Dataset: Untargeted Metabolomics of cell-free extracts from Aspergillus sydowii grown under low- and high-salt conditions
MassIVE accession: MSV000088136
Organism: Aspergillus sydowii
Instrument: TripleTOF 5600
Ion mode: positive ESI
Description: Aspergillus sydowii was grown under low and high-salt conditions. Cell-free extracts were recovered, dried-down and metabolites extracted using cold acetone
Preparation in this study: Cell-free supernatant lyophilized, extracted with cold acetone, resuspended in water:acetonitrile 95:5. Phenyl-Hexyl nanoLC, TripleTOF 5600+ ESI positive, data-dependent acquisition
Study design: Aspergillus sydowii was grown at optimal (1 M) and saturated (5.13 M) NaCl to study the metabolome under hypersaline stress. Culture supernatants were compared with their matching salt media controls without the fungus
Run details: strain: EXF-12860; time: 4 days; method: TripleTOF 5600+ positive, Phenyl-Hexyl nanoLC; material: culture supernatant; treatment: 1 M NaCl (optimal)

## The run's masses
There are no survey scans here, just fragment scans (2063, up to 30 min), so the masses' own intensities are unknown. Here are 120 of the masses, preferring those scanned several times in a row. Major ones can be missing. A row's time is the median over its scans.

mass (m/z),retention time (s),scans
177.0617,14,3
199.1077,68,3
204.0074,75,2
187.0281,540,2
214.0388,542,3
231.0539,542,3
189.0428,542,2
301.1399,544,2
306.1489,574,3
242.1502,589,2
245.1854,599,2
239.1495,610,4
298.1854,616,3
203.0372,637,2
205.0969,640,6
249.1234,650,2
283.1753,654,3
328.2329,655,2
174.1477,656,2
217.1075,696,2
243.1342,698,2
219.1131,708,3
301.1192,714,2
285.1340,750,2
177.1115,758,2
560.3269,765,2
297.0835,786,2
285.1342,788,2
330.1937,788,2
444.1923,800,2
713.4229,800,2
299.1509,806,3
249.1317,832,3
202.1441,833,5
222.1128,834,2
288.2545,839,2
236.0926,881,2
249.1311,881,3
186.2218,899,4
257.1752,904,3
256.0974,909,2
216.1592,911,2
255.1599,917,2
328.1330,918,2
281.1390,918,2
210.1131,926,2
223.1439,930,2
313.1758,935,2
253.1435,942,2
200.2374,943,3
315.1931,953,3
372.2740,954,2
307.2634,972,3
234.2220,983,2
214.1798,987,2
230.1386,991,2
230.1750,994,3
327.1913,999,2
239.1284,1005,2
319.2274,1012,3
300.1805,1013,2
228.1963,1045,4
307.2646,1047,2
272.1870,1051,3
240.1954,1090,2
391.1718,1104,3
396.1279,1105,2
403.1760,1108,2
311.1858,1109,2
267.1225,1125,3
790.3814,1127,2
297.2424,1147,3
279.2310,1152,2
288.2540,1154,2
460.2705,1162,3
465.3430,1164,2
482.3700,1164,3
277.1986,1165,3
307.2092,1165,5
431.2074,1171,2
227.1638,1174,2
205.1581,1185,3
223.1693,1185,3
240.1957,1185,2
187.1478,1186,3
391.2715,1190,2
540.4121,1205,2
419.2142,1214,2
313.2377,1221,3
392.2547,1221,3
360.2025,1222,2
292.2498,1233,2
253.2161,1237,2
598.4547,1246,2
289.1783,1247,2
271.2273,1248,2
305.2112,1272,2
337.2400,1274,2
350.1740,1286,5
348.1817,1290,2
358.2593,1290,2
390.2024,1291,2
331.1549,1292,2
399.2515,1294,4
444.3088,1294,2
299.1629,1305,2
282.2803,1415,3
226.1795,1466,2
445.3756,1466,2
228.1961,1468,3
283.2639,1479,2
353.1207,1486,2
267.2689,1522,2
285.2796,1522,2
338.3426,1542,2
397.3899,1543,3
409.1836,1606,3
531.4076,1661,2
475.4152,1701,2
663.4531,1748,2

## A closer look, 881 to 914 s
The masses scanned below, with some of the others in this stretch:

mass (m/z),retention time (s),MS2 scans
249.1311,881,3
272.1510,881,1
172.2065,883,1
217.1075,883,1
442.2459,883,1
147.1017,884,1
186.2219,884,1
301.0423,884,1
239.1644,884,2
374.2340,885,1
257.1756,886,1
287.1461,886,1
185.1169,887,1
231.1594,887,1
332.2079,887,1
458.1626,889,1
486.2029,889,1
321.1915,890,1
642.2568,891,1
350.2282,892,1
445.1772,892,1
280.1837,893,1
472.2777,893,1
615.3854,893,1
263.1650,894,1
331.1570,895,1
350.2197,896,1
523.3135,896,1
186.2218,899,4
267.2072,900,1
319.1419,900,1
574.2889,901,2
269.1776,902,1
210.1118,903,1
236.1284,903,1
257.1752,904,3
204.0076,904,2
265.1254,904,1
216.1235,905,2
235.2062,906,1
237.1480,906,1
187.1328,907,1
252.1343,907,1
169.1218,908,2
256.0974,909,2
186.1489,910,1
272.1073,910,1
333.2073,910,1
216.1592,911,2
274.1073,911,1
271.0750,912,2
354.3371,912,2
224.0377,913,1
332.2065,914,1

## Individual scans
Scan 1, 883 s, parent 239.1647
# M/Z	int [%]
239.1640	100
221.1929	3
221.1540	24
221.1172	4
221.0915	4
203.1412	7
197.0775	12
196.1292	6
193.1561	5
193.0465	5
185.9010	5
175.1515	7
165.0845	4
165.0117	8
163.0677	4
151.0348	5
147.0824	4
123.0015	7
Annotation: Neutral losses: H2O to 221.1540. Composition C14H23O3+; not identified further.

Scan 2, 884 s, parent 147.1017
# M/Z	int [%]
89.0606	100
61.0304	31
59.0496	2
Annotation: C7H15O3+; most likely C7H14O3 as [M+H]+. No structure assigned.
Structure candidates for C7H14O3 [M+H]+, most likely first:
- 2-ethoxy-2,4-dimethyl-1,3-dioxolane, CCOC1(C)OCC(C)O1, p=7%
- 2-(ethoxymethyl)-4-methyl-1,3-dioxolane, CCOCC1OCC(C)O1, p=7%
- 4-ethoxy-2,2-dimethyl-1,3-dioxolane, CCOC1COC(C)(C)O1, p=5%
- not listed, p=81%

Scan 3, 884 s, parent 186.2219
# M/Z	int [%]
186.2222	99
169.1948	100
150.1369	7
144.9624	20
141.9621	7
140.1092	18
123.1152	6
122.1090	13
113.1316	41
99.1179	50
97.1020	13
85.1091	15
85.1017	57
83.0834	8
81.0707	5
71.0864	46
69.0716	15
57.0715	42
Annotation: Peaks explained: 169.1948 C12H25+, 99.1179 C7H15+, 85.1017 C6H13+. Composition C12H28N+; not identified further.

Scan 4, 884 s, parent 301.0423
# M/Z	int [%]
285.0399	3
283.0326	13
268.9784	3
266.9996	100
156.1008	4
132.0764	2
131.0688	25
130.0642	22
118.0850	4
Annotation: Likely siloxane background ion.

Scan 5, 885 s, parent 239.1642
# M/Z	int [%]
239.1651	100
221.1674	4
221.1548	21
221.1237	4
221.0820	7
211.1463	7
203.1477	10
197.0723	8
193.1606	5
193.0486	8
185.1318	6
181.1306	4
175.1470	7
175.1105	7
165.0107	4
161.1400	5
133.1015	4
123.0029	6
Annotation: Neutral losses: H2O to 221.1548, 3 H2O to 185.1318, CH2O2 + H2O to 175.1470. Fragments: 221.1548 C14H21O2+, 185.1318 C14H17+, 175.1470 C13H19+. Composition C14H23O3+; not identified further.

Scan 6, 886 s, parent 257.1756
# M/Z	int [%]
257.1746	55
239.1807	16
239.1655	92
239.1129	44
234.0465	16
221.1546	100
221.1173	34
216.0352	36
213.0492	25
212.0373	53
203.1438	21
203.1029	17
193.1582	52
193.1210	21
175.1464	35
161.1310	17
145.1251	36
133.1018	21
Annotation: Neutral losses: H2O to 239.1655, 2 H2O to 221.1546, 3 H2O to 203.1438, CH2O2 + H2O to 193.1582. Assigned product ions: 239.1655 C14H23O3+, 221.1546 C14H21O2+, 203.1438 C14H19O+, 193.1582 C13H21O+, 193.1210 C12H17O2+, 133.1018 C10H13+. Ion formula probably C14H25O4+.

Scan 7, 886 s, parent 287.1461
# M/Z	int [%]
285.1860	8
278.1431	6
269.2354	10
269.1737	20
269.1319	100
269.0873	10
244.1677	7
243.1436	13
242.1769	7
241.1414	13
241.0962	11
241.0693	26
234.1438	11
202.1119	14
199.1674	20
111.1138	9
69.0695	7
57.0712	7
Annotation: Neutral losses: CH2O2 to 241.1414. Small ions: 69.0695 C5H9+, 57.0712 C4H9+. No formula scored well. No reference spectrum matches.

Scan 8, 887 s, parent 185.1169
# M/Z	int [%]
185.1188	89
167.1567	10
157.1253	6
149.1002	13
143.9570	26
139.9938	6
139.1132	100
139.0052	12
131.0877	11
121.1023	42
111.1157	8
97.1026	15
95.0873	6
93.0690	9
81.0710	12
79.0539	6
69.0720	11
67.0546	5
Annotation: Fragment formulas: 139.1132 C9H15O+, 121.1023 C9H13+, 111.1157 C8H15+, 97.1026 C7H13+, 93.0690 C7H9+, 81.0710 C6H9+. Composition C10H17O3+; not identified further. Likely class: Lactones.

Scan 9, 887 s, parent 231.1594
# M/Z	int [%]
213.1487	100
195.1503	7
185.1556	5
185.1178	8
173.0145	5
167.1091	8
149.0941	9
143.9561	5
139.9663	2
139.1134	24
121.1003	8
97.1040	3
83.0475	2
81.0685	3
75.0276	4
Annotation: Composition C12H23O4+; not identified further. This ion alone may not settle the call.

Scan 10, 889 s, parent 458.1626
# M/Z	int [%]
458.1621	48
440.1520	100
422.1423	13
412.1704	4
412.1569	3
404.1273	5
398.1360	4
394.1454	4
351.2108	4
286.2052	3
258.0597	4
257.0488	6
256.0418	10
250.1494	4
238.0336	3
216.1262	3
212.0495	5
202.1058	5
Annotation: Neutral losses: H2O to 440.1520, 2 H2O to 422.1423. No formula scored well. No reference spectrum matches.

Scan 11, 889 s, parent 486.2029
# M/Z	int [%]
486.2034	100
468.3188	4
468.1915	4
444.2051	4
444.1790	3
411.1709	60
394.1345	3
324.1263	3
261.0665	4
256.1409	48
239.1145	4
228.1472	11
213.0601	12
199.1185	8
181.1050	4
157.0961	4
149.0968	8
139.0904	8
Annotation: Neutral losses: C2H5NO2 to 411.1709. Assigned ions: 411.1709 C18H27N4O5S+, 199.1185 C8H15N4O2+, 181.1050 C11H17S+, 149.0968 C10H13O+. C20H32N5O7S+; most likely C20H31N5O7S as [M+H]+. No structure assigned.
Structure candidates for C20H31N5O7S [M+H]+, most likely first:
- COc1cc(C)c(S(=O)(=O)NC(N)=NCCCC(NC(C)=O)C(=O)NCC(=O)O)c(C)c1C (in silico), p=15%
- not listed, p=85%

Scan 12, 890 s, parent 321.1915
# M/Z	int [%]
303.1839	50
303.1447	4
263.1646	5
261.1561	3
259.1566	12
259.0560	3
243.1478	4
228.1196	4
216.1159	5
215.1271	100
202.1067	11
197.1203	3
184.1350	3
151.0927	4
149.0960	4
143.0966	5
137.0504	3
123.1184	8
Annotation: Candidate ion formulas, none certain: C16H25N4O3+ 0.51. The first would be C16H24N4O3 as [M+H]+. If C16H25N4O3+: peaks explained: 303.1839 C16H23N4O2+, 259.1566 C14H19N4O+, 243.1478 C15H19N2O+. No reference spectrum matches.

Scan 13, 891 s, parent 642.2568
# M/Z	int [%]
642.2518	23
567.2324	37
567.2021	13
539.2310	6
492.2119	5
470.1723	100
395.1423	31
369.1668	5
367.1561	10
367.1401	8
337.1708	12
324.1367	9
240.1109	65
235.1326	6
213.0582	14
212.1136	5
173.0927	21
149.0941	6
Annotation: Assigned product ions: 539.2310 C23H35N6O7S+, 173.0927 C7H13N2O3+. C26H40N7O10S+; most likely C26H39N7O10S as [M+H]+. No structure assigned.
Structure candidates for C26H39N7O10S [M+H]+, most likely first:
- COc1cc(C)c(S(=O)(=O)NC(N)=NCCCC(NC(=O)N2CCCC2C(=O)NCC(=O)O)C(=O)NCC(=O)O)c(C)c1C (in silico), p=16%
- not listed, p=84%

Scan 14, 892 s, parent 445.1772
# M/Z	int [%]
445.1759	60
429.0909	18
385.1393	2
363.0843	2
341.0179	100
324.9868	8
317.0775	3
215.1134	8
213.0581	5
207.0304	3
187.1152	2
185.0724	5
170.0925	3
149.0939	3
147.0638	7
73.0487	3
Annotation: Likely siloxane background ion.

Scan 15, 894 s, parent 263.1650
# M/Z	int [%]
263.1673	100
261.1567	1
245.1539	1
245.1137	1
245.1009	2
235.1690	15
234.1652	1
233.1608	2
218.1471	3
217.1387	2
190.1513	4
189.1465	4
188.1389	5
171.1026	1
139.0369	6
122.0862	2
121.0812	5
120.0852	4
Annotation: Neutral losses: CO to 235.1690. No formula scored well. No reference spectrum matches.

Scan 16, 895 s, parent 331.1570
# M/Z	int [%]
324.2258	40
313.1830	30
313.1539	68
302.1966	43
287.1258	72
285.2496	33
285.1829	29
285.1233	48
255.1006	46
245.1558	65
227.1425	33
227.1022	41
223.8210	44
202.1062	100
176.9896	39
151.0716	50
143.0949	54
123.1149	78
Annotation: Neutral losses: C3H2O3 to 245.1558. No formula scored well. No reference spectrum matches.

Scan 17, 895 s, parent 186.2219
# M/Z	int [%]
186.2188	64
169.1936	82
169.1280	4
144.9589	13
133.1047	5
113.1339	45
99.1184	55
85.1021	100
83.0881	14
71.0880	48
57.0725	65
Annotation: Peaks explained: 113.1339 C8H17+, 85.1021 C6H13+. Composition C12H28N+; not identified further.

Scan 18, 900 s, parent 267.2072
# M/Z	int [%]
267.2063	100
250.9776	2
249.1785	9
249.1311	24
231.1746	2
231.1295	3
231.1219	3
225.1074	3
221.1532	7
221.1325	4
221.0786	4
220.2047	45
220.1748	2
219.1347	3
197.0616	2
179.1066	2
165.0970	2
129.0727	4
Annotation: Fragment formulas: 221.1532 C14H21O2+, 179.1066 C11H15O2+. Ion formula probably C15H27N2O2+.

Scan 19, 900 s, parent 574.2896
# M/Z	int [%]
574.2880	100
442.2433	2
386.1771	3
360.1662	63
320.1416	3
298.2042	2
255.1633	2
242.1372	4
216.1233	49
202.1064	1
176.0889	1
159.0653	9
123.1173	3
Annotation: Ion formula probably C27H44NO12+. A better scan would help confirm this.

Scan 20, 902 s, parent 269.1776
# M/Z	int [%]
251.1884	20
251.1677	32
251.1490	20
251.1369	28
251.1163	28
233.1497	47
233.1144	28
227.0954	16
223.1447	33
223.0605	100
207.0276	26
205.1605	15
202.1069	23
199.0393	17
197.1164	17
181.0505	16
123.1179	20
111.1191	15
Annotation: Neutral losses: H2O to 251.1677, CH2O2 + H2O to 205.1605. Small ions: 123.1179 C9H15+. No formula scored well. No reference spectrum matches.

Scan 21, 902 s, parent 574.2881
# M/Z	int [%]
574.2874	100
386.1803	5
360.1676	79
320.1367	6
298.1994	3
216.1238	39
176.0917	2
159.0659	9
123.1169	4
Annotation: Ion formula probably C27H44NO12+. A better scan would help confirm this.

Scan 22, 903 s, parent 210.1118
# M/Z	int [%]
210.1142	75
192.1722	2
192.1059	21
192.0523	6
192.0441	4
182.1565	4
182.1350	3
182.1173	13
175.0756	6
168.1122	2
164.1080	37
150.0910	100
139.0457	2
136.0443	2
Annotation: Assigned product ions: 182.1173 C10H16NO2+, 164.1080 C10H14NO+, 150.0910 C9H12NO+. Composition C11H16NO3+; not identified further.

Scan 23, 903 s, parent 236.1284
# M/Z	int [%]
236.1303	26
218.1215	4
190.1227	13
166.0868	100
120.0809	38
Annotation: Assigned ions: 190.1227 C12H16NO+, 166.0868 C9H12NO2+, 120.0809 C8H10N+. Ion formula probably C13H18NO3+.
Structure candidates for C13H17NO3 [M+H]+, most likely first:
- 2-(2-methylpropanoylamino)-3-phenylpropanoic acid, CC(C)C(=O)NC(Cc1ccccc1)C(=O)O, p=29%
- Phe-C4:0, CCCC(=O)NC(Cc1ccccc1)C(=O)O, p=16%
- not listed, p=55%

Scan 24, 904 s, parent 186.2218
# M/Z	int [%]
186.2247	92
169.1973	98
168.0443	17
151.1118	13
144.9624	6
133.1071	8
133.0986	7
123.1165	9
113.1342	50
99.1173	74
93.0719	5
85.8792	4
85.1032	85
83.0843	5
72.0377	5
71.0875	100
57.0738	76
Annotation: Small ions: 99.1173 C7H15+. No formula scored well. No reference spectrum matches.

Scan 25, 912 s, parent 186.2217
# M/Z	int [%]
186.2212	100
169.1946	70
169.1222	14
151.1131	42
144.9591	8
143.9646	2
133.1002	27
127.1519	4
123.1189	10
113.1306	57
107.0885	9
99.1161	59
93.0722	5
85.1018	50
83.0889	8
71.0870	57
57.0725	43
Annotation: Neutral losses: NH3 to 169.1946. Assigned product ions: 169.1946 C12H25+, 99.1161 C7H15+, 85.1018 C6H13+. Composition C12H28N+; not identified further.

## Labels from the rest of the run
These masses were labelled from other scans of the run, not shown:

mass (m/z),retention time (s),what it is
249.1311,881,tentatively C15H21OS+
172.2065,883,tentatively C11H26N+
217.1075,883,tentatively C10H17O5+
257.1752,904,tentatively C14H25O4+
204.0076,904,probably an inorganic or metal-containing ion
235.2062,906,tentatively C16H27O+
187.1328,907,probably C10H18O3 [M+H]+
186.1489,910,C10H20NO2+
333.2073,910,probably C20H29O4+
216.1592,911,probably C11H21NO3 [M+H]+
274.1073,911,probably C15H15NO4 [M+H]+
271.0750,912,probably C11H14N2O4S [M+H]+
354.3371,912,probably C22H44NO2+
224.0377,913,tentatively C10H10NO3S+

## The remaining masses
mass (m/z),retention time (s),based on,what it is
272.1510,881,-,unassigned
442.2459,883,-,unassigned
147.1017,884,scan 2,probably C7H14O3 [M+H]+
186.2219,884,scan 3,C12H28N+
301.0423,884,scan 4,probably a siloxane background ion
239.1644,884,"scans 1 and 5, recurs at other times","probably C14H23O3+ (perhaps background, or a peak's tail)"
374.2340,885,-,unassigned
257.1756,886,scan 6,tentatively C14H25O4+
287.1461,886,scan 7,unassigned
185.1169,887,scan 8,C10H17O3+
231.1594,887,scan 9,probably C12H23O4+
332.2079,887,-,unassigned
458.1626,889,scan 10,unassigned
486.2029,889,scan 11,probably C20H31N5O7S [M+H]+
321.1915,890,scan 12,unassigned
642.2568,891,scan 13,probably C26H39N7O10S [M+H]+
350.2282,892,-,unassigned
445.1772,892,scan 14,probably a siloxane background ion
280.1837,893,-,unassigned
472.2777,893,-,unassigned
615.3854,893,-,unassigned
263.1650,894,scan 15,unassigned
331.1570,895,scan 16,unassigned
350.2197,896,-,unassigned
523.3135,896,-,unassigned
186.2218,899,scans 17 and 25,probably C12H28N+
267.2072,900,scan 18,tentatively C15H27N2O2+
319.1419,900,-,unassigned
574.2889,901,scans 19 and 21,tentatively C27H44NO12+
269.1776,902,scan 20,unassigned
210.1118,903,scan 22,C11H16NO3+
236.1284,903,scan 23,tentatively C13H18NO3+
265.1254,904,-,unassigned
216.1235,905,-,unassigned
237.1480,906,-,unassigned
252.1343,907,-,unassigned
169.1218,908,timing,probably [M+H-H2O]+ of the molecule that gives 187.1328 (C10H18O3)
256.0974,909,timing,probably [M+H-H2O]+ of the molecule that gives 274.1073 (C15H15NO4)
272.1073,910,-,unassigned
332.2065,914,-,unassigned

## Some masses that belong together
- At 907 s, 2 masses probably come from one molecule, C10H18O3: 187.1328 [M+H]+ and 169.1218 [M+H-H2O]+.
- At 911 s, 2 masses probably come from one molecule, C15H15NO4: 274.1073 [M+H]+ and 256.0974 [M+H-H2O]+.